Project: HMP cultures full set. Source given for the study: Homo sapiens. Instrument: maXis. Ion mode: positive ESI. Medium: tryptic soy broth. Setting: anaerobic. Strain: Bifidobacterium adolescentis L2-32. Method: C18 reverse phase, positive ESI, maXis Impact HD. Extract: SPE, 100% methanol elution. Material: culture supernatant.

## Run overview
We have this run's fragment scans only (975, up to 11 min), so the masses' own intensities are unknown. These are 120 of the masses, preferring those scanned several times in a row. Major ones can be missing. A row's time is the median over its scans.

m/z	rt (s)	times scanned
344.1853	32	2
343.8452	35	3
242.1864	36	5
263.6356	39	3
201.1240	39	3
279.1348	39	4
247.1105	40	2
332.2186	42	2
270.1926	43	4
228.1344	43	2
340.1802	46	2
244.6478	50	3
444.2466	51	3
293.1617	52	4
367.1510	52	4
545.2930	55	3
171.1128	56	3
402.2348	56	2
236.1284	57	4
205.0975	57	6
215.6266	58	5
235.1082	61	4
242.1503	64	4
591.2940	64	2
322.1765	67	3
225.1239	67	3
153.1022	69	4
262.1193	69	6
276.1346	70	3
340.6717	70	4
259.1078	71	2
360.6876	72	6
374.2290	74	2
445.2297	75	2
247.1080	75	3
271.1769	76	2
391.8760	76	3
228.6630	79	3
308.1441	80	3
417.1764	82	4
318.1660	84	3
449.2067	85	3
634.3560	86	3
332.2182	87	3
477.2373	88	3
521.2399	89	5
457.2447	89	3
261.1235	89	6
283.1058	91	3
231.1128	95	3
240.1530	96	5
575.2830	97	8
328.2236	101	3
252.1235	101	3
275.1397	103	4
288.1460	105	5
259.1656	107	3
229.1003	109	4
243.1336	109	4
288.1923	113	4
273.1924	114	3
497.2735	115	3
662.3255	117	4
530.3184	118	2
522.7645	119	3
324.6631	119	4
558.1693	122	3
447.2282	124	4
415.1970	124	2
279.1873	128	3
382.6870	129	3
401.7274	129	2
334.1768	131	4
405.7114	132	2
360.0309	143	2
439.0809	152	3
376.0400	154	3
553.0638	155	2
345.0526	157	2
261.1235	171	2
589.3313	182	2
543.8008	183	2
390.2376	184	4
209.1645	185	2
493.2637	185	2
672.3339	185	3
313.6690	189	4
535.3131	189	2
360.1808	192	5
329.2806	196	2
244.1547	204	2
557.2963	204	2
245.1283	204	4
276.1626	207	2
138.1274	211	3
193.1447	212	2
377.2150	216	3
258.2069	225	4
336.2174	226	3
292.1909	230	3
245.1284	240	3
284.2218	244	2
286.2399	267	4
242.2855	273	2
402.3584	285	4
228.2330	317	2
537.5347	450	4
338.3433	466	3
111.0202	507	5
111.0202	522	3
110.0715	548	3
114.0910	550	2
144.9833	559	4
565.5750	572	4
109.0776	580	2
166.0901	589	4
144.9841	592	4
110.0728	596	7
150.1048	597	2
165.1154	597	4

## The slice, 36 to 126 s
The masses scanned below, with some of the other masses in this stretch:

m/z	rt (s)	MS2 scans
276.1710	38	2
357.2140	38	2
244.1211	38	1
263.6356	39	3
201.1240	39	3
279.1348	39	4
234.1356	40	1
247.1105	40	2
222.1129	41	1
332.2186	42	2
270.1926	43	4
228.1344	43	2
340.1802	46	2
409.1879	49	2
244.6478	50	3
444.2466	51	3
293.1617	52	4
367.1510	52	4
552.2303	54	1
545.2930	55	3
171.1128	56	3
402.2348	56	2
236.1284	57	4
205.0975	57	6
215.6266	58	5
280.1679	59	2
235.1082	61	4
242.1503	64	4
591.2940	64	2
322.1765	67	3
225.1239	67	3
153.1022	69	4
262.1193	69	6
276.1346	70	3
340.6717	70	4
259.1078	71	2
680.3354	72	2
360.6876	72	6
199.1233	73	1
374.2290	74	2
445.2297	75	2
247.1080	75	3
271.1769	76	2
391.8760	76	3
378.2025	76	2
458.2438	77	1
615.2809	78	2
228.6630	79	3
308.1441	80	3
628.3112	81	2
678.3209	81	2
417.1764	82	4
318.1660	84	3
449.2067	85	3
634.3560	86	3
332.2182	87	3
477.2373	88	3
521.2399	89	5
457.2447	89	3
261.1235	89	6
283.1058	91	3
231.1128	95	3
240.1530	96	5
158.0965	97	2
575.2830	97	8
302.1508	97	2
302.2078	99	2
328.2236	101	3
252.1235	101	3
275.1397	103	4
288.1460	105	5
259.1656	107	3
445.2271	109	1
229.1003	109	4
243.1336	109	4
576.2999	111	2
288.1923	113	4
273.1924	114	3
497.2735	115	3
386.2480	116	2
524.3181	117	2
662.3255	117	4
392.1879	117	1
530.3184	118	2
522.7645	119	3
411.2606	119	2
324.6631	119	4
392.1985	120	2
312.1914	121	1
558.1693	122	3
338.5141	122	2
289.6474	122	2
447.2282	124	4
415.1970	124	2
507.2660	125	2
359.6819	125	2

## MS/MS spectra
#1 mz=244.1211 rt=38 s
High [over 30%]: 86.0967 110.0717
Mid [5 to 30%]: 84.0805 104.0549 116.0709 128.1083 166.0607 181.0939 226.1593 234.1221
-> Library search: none. No confident formula. Small ions: 86.0967 C5H12N+, 84.0805 C5H10N+. Possible markers: 86.0967 (leucine or isoleucine immonium), 84.0805 (lysine or pipecolate immonium).

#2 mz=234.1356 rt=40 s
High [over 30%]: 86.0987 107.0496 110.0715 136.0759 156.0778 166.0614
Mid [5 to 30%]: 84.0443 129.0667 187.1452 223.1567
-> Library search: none. No confident formula. Small ions: 84.0443 C4H6NO+. Possible markers: 84.0443 (glutamate or glutamine fragment).

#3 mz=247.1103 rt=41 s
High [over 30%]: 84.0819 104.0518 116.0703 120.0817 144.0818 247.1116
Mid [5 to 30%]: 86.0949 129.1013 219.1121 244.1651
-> Likely Methionylproline, CSCCC(N)C(=O)N1CCCC1C(=O)O or a close isomer (C10H18N2O3S, [M+H]+). Likely class: Carboxylic acids and derivatives.
Annotated peaks:
  84.0819: C5H10N+
  104.0518: C4H10NS+
  116.0703: C5H10NO2+
  120.0817: C8H10N+
  129.1013: C6H13N2O+
  144.0818: C10H10N+
  247.1116: C10H19N2O3S+ precursor

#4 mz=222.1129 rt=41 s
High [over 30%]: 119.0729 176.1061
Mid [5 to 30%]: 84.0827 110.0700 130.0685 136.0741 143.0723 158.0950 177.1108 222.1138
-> [M+H]+ of C12H15NO3; best candidate, uncertain: 2-(2-oxopropylamino)-3-phenylpropanoic acid, CC(=O)CNC(Cc1ccccc1)C(=O)O. Likely class: Carboxylic acids and derivatives.
Annotated peaks:
  119.0729: C8H9N+•
  158.0950: C11H12N+ loss of CH2O2 + H2O
  176.1061: C11H14NO+ loss of CH2O2
  222.1138: C12H16NO3+ precursor
Candidates for C12H15NO3 [M+H]+, with the chance of each:
  2-(2-oxopropylamino)-3-phenylpropanoic acid, CC(=O)CNC(Cc1ccccc1)C(=O)O (60%)
  none of these (40%)

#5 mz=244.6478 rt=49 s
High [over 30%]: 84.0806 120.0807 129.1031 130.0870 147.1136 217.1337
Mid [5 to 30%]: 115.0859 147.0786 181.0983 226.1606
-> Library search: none. No confident formula.

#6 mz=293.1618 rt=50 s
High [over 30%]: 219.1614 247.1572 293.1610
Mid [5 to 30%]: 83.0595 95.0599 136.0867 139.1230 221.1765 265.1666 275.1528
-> Composition C14H21N4O3+; not identified further.

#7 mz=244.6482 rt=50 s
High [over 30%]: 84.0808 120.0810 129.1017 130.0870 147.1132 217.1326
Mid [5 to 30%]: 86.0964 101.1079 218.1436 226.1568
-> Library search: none. No confident formula.

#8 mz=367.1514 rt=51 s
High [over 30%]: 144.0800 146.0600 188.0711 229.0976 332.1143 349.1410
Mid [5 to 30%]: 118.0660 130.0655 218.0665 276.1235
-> Likely 1-beta-D-Glucopyranosyl-L-tryptophan, NC(Cc1cn(C2OC(CO)C(O)C(O)C2O)c2ccccc12)C(=O)O or a close isomer (C17H22N2O7, [M+H]+).
Annotated peaks:
  118.0660: C8H8N+
  130.0655: C9H8N+
  144.0800: C10H10N+
  146.0600: C9H8NO+
  188.0711: C11H10NO2+
  218.0665: C8H12NO6+
  229.0976: C13H13N2O2+
  276.1235: C15H18NO4+ loss of C2H5NO3
  332.1143: C17H18NO6+ loss of H2O + NH3
  349.1410: C17H21N2O6+ loss of H2O

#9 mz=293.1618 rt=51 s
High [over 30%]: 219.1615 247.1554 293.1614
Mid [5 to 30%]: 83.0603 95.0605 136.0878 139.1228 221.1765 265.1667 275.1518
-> Composition C14H21N4O3+; not identified further.
Annotated peaks:
  83.0603: C4H7N2+
  95.0605: C5H7N2+
  139.1228: C8H15N2+
  221.1765: C12H21N4+ loss of C2O3
  247.1554: C13H19N4O+ loss of CH2O2
  265.1667: C13H21N4O2+ loss of CO
  275.1518: C14H19N4O2+ loss of H2O
  293.1614: C14H21N4O3+ precursor
Candidates for C14H20N4O3 [M+H]+, with the chance of each:
  CC(C)CC1NC=CN(C(Cc2cnc[nH]2)C(=O)O)C1=O (in silico) (10%)
  none of these (90%)

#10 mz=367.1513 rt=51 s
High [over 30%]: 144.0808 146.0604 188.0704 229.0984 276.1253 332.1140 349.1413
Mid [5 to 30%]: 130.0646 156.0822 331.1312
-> Likely 1-beta-D-Glucopyranosyl-L-tryptophan, NC(Cc1cn(C2OC(CO)C(O)C(O)C2O)c2ccccc12)C(=O)O or a close isomer (C17H22N2O7, [M+H]+).
Annotated peaks:
  130.0646: C9H8N+
  144.0808: C10H10N+
  146.0604: C9H8NO+
  188.0704: C11H10NO2+
  229.0984: C13H13N2O2+
  332.1140: C17H18NO6+ loss of H2O + NH3
  349.1413: C17H21N2O6+ loss of H2O

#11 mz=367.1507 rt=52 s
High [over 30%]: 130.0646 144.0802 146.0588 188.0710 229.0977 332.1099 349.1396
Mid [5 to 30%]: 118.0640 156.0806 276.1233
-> Likely 1-beta-D-Glucopyranosyl-L-tryptophan, NC(Cc1cn(C2OC(CO)C(O)C(O)C2O)c2ccccc12)C(=O)O or a close isomer (C17H22N2O7, [M+H]+).
Annotated peaks:
  118.0640: C8H8N+
  130.0646: C9H8N+
  144.0802: C10H10N+
  146.0588: C9H8NO+
  156.0806: C11H10N+
  188.0710: C11H10NO2+
  229.0977: C13H13N2O2+
  276.1233: C15H18NO4+ loss of C2H5NO3
  349.1396: C17H21N2O6+ loss of H2O

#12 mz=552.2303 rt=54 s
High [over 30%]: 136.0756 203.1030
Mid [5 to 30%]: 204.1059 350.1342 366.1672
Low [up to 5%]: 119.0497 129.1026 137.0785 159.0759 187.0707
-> [M+H]+ of C24H33N5O10; a weak lead is CC(NC(=O)C(N)CC(=O)O)C(=O)NC(Cc1ccc(O)cc1)C(=O)N1CCCC1C(=O)NC(CO)C(=O)O or something close to it.
Annotated peaks:
  119.0497: C8H7O+
  136.0756: C8H10NO+
  159.0759: C6H11N2O3+
  187.0707: C7H11N2O4+
  203.1030: C8H15N2O4+
  350.1342: C16H20N3O6+

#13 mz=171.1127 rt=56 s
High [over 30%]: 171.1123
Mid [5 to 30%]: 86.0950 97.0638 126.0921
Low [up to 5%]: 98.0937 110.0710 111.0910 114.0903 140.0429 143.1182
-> Likely formula C8H14N2O2 ([M+H]+, ion C8H15N2O2+).

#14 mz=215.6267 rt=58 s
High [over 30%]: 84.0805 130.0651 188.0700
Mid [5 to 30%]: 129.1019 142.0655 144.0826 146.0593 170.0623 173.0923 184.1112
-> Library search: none. No confident formula.

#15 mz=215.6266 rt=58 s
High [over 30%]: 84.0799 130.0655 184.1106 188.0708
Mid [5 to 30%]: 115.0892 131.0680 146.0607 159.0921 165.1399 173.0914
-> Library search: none. No confident formula.

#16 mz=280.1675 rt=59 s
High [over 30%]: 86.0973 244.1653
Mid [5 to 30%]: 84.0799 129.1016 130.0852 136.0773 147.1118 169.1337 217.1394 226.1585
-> Ion formula probably C14H22N3O3+. This scan alone may not settle the call.
Annotated peaks:
  84.0799: C5H10N+
  86.0973: C5H12N+
  129.1016: C6H13N2O+
  130.0852: C6H12NO2+
  147.1118: C6H15N2O2+
  169.1337: C9H17N2O+

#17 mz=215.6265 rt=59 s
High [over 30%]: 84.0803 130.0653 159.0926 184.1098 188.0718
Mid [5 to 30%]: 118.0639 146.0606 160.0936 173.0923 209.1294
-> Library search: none. No confident formula.

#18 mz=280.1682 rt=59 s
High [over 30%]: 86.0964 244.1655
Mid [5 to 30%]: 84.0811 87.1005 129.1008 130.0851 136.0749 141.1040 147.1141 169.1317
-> Ion formula probably C11H26N3O3S+. Another ion of the same compound would help confirm this.
Annotated peaks:
  84.0811: C5H10N+
  86.0964: C5H12N+
  130.0851: C6H12NO2+
  136.0749: C8H10NO+
  244.1655: C11H22N3O3+

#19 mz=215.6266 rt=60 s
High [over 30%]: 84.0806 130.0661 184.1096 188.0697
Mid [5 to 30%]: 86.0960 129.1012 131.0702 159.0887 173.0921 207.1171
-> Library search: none. No confident formula.

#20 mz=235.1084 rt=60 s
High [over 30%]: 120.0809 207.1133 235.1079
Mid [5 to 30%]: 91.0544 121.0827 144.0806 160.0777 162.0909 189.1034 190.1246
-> Likely CYCLO(-PHE-SER), O=C1NC(Cc2ccccc2)C(=O)NC1CO or a close isomer (C12H14N2O3, [M+H]+).
Annotated peaks:
  91.0544: C7H7+
  120.0809: C8H10N+
  144.0806: C10H10N+ loss of C2H5NO3
  162.0909: C10H12NO+ loss of C2H3NO2
  189.1034: C11H13N2O+ loss of CH2O2
  207.1133: C11H15N2O2+ loss of CO
  235.1079: C12H15N2O3+ precursor

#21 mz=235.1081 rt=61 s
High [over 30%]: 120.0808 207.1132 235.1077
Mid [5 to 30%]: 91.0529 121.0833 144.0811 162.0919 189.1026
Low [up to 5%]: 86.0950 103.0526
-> Likely CYCLO(-PHE-SER), O=C1NC(Cc2ccccc2)C(=O)NC1CO or a close isomer (C12H14N2O3, [M+H]+). Likely class: Carboxylic acids and derivatives.
Annotated peaks:
  91.0529: C7H7+
  120.0808: C8H10N+
  144.0811: C10H10N+ loss of C2H5NO3
  162.0919: C10H12NO+ loss of C2H3NO2
  189.1026: C11H13N2O+ loss of CH2O2
  207.1132: C11H15N2O2+ loss of CO
  235.1077: C12H15N2O3+ precursor

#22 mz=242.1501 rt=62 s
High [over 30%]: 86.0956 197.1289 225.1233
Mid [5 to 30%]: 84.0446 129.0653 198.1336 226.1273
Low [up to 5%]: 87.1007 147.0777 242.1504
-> [M+H]+ of C11H19N3O3; a weak lead is CC(C)CC1NC(=O)C(CCC(N)=O)NC1=O or something close to it. Likely class: Carboxylic acids and derivatives.
Annotated peaks:
  84.0446: C4H6NO+
  86.0956: C5H12N+
  129.0653: C5H9N2O2+
  197.1289: C10H17N2O2+ loss of CH3NO
  225.1233: C11H17N2O3+ loss of NH3
  242.1504: C11H20N3O3+ precursor

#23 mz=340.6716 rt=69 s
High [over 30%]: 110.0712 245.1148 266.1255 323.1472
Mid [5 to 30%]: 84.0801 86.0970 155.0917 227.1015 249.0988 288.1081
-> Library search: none. No confident formula. Small ions: 86.0970 C5H12N+, 84.0801 C5H10N+. Possible markers: 86.0970 (leucine or isoleucine immonium).

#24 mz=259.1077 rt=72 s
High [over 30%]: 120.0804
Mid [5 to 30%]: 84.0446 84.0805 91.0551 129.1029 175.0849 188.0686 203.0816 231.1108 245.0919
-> Ion formula probably C14H15N2O3+.
Annotated peaks:
  84.0446: C4H6NO+
  84.0805: C5H10N+
  91.0551: C7H7+
  120.0804: C8H10N+
  203.0816: C11H11N2O2+ loss of C3H4O
  231.1108: C13H15N2O2+ loss of CO
  245.0919: C13H13N2O3+ loss of CH2

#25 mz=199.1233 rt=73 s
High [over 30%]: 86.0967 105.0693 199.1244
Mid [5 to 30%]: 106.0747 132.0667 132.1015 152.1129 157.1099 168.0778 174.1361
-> Likely formula C13H14N2 ([M+H]+, ion C13H15N2+).

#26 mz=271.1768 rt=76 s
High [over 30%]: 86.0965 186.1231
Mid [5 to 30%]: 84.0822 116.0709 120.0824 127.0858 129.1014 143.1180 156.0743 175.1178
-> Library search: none. No confident formula. Small ions: 116.0709 C5H10NO2+, 86.0965 C5H12N+. Possible markers: 86.0965 (leucine or isoleucine immonium).

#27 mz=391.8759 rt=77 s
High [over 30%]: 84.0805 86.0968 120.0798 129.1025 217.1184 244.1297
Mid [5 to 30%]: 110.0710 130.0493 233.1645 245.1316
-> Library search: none. No confident formula. Small ions: 130.0493 C5H8NO3+, 86.0968 C5H12N+, 84.0805 C5H10N+. Possible markers: 86.0968 (leucine or isoleucine immonium), 84.0805 (lysine or pipecolate immonium).

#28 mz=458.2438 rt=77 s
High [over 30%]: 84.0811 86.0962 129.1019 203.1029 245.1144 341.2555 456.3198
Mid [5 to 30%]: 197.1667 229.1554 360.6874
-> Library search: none. No confident formula. Small ions: 86.0962 C5H12N+, 84.0811 C5H10N+. Possible markers: 86.0962 (leucine or isoleucine immonium), 84.0811 (lysine or pipecolate immonium).

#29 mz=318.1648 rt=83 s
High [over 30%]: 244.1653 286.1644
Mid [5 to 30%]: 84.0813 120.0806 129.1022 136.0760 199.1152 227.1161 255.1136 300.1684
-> Ion formula probably C13H24N3O6+. This scan alone may not settle the call.

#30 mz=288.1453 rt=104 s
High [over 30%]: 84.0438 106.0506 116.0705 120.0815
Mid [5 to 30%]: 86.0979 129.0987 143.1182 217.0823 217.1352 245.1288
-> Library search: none. No confident formula. Small ions: 120.0815 C8H10N+, 116.0705 C5H10NO2+. Possible markers: 120.0815 (phenylalanine immonium).

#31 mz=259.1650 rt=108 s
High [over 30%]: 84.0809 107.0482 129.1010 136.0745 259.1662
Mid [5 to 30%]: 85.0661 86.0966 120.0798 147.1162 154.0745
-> Likely formula C12H22N2O4 ([M+H]+, ion C12H23N2O4+).
Annotated peaks:
  84.0809: C5H10N+
  86.0966: C5H12N+
  107.0482: C7H7O+
  120.0798: C8H10N+
  129.1010: C6H13N2O+
  136.0745: C8H10NO+
  147.1162: C11H15+
  154.0745: C7H10N2O2+•
  259.1662: C12H23N2O4+ precursor
Candidates for C12H22N2O4 [M+H]+, with the chance of each:
  N6-Cyclopentyloxycarbon-yl-lysine (Cyc), NC(CCCCNC(=O)OC1CCCC1)C(=O)O (20%)
  NCCCCC(NC(=O)C1CCOCC1)C(=O)O (in silico) (3%)
  none of these (77%)

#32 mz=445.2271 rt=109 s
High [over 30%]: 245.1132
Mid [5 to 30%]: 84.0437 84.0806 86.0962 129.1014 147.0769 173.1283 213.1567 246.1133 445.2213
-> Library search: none. No confident formula. Small ions: 86.0962 C5H12N+, 84.0806 C5H10N+.

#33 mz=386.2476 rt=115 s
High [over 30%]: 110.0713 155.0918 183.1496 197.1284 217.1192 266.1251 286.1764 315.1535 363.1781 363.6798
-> Ion formula probably C18H33N4O5+. What was isolated is the M+1 isotope of that ion.

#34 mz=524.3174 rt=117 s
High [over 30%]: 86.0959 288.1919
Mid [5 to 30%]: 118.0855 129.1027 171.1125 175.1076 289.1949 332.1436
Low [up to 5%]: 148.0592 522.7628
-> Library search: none. No confident formula. Small ions: 129.1027 C6H13N2O+, 118.0855 C5H12NO2+, 86.0959 C5H12N+. Possible markers: 86.0959 (leucine or isoleucine immonium).

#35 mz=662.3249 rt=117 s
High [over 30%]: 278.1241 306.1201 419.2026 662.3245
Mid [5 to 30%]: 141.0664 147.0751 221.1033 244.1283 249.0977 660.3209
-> Ion formula probably C29H44N9O9+.
Annotated peaks:
  141.0664: C6H9N2O2+
  244.1283: C10H18N3O4+

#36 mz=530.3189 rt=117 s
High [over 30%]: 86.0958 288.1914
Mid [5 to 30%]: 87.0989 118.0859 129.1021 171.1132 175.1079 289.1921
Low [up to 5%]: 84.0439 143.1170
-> Likely formula C24H43N5O8 ([M+H]+, ion C24H44N5O8+).
Annotated peaks:
  86.0958: C5H12N+
  118.0859: C5H12NO2+
  129.1021: C6H13N2O+
  171.1132: C8H15N2O2+
  175.1079: C7H15N2O3+
  288.1914: C13H26N3O4+

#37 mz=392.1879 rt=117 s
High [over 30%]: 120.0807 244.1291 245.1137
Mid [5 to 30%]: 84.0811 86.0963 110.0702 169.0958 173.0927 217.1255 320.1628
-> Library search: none. No confident formula. Small ions: 120.0807 C8H10N+, 86.0963 C5H12N+, 84.0811 C5H10N+. Possible markers: 120.0807 (phenylalanine immonium), 86.0963 (leucine or isoleucine immonium), 84.0811 (lysine or pipecolate immonium).

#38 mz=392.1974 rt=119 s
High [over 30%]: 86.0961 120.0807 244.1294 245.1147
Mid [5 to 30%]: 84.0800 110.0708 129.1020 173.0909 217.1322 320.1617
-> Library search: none. No confident formula. Small ions: 120.0807 C8H10N+, 86.0961 C5H12N+, 84.0800 C5H10N+. Possible markers: 120.0807 (phenylalanine immonium), 86.0961 (leucine or isoleucine immonium), 84.0800 (lysine or pipecolate immonium).

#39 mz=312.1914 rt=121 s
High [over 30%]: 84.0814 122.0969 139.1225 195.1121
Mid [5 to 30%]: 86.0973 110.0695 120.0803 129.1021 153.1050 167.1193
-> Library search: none. Ranked ion formulas (unconfirmed): C15H26N3O4+ 0.32. Small ions: 139.1225 C8H15N2+, 122.0969 C8H12N+, 120.0803 C8H10N+, 86.0973 C5H12N+, 84.0814 C5H10N+. Possible markers: 120.0803 (phenylalanine immonium), 86.0973 (leucine or isoleucine immonium), 84.0814 (lysine or pipecolate immonium).

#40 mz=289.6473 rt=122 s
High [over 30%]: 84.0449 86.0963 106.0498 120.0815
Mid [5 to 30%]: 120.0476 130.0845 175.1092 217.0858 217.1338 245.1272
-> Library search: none. No confident formula. Small ions: 86.0963 C5H12N+, 84.0449 C4H6NO+. Possible markers: 86.0963 (leucine or isoleucine immonium), 84.0449 (glutamate or glutamine fragment).

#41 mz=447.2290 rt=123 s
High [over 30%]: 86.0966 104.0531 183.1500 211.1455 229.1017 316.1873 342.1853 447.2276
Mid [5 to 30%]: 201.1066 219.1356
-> Likely formula C19H34N4O6S ([M+H]+, ion C19H35N4O6S+).
Annotated peaks:
  86.0966: C5H12N+
  104.0531: C4H10NS+
  183.1500: C10H19N2O+
  201.1066: C9H17N2OS+
  211.1455: C11H19N2O2+
  219.1356: C12H17N3O+•
  316.1873: C14H26N3O5+
  342.1853: C16H28N3O3S+
  447.2276: C19H35N4O6S+ precursor
Candidates for C19H34N4O6S [M+H]+, with the chance of each:
  CSCCC(N)C(=O)N1CCCC1C(=O)NC(CC(C)C)C(=O)NC(CO)C(=O)O (in silico) (8%)
  CCC(C)C(NC(=O)C1CCCN1C(=O)C(N)CCSC)C(=O)NC(CO)C(=O)O (in silico) (7%)
  none of these (85%)

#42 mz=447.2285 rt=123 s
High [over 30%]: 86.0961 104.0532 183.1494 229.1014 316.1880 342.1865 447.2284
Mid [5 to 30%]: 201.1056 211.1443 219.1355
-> Likely formula C19H34N4O6S ([M+H]+, ion C19H35N4O6S+).
Annotated peaks:
  86.0961: C5H12N+
  104.0532: C4H10NS+
  183.1494: C10H19N2O+
  201.1056: C9H17N2OS+
  211.1443: C11H19N2O2+
  219.1355: C12H17N3O+•
  342.1865: C16H28N3O3S+
  447.2284: C19H35N4O6S+ precursor
Candidates for C19H34N4O6S [M+H]+, with the chance of each:
  CSCCC(N)C(=O)N1CCCC1C(=O)NC(CC(C)C)C(=O)NC(CO)C(=O)O (in silico) (8%)
  CCC(C)C(NC(=O)C1CCCN1C(=O)C(N)CCSC)C(=O)NC(CO)C(=O)O (in silico) (7%)
  none of these (85%)

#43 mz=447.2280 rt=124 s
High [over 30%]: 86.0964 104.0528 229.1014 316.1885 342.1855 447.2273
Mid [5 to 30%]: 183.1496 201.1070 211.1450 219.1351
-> Likely formula C19H34N4O6S ([M+H]+, ion C19H35N4O6S+).
Annotated peaks:
  86.0964: C5H12N+
  104.0528: C4H10NS+
  183.1496: C10H19N2O+
  201.1070: C9H17N2OS+
  211.1450: C11H19N2O2+
  219.1351: C9H19N2O4+
  342.1855: C16H28N3O3S+
  447.2273: C19H35N4O6S+ precursor
Candidates for C19H34N4O6S [M+H]+, with the chance of each:
  CSCCC(N)C(=O)N1CCCC1C(=O)NC(CC(C)C)C(=O)NC(CO)C(=O)O (in silico) (8%)
  CCC(C)C(NC(=O)C1CCCN1C(=O)C(N)CCSC)C(=O)NC(CO)C(=O)O (in silico) (7%)
  none of these (85%)

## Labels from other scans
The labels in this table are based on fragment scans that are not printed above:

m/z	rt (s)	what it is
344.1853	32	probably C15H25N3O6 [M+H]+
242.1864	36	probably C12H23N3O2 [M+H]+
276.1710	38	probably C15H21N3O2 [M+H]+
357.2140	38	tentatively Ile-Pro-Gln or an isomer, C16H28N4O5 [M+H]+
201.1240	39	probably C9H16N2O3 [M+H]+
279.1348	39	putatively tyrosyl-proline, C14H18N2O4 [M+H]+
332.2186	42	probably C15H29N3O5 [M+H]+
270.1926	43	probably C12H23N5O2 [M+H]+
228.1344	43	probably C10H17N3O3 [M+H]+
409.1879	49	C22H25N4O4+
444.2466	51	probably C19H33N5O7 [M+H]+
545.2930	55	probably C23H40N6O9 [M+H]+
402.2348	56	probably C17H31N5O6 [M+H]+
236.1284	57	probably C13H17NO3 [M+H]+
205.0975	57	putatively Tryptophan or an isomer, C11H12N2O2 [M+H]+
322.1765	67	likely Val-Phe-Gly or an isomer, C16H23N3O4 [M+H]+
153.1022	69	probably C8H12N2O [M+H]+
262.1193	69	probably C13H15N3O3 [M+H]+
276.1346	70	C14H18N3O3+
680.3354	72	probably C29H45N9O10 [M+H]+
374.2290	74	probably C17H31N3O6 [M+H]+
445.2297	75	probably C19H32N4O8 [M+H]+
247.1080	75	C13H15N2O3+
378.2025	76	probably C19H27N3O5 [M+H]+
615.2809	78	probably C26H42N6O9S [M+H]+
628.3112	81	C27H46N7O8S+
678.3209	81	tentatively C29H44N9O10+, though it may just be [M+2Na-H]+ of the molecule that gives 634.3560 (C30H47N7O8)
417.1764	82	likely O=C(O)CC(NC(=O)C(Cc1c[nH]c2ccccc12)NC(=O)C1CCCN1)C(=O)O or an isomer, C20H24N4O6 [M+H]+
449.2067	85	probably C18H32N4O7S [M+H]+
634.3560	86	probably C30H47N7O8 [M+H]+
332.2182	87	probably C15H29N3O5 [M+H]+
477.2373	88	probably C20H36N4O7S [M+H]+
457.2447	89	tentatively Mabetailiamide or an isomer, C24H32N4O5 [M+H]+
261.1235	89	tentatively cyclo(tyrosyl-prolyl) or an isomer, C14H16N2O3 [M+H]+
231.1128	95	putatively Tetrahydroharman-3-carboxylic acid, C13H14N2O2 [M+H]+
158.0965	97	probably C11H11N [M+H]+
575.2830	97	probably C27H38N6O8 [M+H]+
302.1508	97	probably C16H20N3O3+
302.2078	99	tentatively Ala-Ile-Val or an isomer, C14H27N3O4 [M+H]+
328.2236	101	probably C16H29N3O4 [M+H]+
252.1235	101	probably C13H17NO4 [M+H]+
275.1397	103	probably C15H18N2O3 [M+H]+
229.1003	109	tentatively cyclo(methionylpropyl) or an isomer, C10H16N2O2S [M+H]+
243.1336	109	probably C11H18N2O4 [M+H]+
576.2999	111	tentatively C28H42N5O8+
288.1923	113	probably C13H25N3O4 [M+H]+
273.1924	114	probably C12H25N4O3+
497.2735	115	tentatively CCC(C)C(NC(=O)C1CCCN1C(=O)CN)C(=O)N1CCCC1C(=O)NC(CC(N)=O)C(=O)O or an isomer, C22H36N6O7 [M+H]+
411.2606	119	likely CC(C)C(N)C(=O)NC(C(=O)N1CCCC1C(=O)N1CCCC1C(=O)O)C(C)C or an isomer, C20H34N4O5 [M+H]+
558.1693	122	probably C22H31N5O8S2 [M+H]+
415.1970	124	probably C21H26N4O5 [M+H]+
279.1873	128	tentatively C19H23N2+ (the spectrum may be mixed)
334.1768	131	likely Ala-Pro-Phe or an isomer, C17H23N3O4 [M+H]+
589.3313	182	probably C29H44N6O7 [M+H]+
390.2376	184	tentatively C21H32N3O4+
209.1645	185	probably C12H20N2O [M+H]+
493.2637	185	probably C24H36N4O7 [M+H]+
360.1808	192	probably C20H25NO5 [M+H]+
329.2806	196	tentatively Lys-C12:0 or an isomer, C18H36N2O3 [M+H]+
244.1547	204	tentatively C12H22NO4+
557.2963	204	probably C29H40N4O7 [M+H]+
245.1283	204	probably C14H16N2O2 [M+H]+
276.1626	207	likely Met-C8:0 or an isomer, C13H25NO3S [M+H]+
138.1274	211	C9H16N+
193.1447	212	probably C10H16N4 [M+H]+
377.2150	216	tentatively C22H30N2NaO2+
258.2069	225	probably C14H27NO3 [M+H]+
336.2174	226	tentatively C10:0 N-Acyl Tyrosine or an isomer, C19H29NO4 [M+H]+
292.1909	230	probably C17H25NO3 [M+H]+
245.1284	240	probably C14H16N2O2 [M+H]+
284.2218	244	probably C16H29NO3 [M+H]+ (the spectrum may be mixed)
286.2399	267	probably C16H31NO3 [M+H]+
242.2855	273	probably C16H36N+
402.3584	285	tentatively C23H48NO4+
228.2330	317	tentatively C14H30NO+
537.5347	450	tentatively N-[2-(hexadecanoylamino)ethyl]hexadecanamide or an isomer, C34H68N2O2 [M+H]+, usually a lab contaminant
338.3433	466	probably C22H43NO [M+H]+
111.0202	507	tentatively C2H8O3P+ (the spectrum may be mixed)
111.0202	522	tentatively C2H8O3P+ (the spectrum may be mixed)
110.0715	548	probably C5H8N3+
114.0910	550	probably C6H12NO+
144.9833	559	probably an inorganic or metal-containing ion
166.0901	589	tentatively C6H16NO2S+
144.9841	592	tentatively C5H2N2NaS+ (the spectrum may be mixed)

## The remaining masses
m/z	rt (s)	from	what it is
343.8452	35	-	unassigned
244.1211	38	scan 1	unassigned
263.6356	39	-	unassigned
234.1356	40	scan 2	unassigned
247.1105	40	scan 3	likely Methionylproline or an isomer, C10H18N2O3S [M+H]+
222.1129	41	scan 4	tentatively 2-(2-oxopropylamino)-3-phenylpropanoic acid, C12H15NO3 [M+H]+
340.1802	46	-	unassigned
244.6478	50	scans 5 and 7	unassigned
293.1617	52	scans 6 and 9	probably C14H21N4O3+
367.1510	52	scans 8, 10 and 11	likely 1-beta-D-Glucopyranosyl-L-tryptophan or an isomer, C17H22N2O7 [M+H]+
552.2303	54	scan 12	tentatively CC(NC(=O)C(N)CC(=O)O)C(=O)NC(Cc1ccc(O)cc1)C(=O)N1CCCC1C(=O)NC(CO)C(=O)O or an isomer, C24H33N5O10 [M+H]+
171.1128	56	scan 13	probably C8H14N2O2 [M+H]+
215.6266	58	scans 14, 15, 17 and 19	unassigned
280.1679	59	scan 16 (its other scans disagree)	tentatively C14H22N3O3+
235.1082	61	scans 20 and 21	likely CYCLO(-PHE-SER) or an isomer, C12H14N2O3 [M+H]+
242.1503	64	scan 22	tentatively CC(C)CC1NC(=O)C(CCC(N)=O)NC1=O or an isomer, C11H19N3O3 [M+H]+
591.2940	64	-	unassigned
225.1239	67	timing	probably [M+H-NH3]+ of the molecule that gives 242.1503 (tentatively CC(C)CC1NC(=O)C(CCC(N)=O)NC1=O or an isomer)
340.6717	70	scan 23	unassigned
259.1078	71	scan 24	tentatively C14H15N2O3+
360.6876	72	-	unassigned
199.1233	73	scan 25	probably C13H14N2 [M+H]+
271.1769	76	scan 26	unassigned
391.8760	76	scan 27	unassigned
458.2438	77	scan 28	unassigned
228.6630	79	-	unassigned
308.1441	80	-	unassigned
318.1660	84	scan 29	tentatively C13H24N3O6+
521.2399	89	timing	probably [2M+H]+ of the molecule that gives 261.1235 (tentatively cyclo(tyrosyl-prolyl) or an isomer)
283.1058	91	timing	probably [M+Na]+ of the molecule that gives 261.1235 (tentatively cyclo(tyrosyl-prolyl) or an isomer)
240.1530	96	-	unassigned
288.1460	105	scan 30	unassigned
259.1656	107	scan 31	probably C12H22N2O4 [M+H]+
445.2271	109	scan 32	unassigned
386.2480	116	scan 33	perhaps an isotope peak of C18H33N4O5+
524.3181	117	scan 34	unassigned
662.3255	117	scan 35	tentatively C29H44N9O9+
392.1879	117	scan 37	unassigned
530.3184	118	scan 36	probably C24H43N5O8 [M+H]+
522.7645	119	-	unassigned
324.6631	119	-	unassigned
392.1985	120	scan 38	unassigned
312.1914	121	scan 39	unassigned
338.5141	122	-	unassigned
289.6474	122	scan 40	unassigned
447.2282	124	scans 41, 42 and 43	probably C19H34N4O6S [M+H]+
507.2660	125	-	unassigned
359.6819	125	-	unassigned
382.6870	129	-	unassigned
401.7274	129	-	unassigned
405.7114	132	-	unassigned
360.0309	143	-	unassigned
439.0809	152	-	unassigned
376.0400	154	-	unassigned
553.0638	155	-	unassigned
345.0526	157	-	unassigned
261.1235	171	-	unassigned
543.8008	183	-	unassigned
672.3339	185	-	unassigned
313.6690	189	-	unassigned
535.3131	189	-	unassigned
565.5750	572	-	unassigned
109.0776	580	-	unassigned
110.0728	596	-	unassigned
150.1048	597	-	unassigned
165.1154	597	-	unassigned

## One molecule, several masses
- At 64 s, 2 masses probably come from one molecule, tentatively CC(C)CC1NC(=O)C(CCC(N)=O)NC1=O or an isomer (C11H19N3O3): 242.1503 [M+H]+ and 225.1239 [M+H-NH3]+.
- At 89 s, 3 masses probably come from one molecule, tentatively cyclo(tyrosyl-prolyl) or an isomer (C14H16N2O3): 261.1235 [M+H]+, 283.1058 [M+Na]+ and 521.2399 [2M+H]+.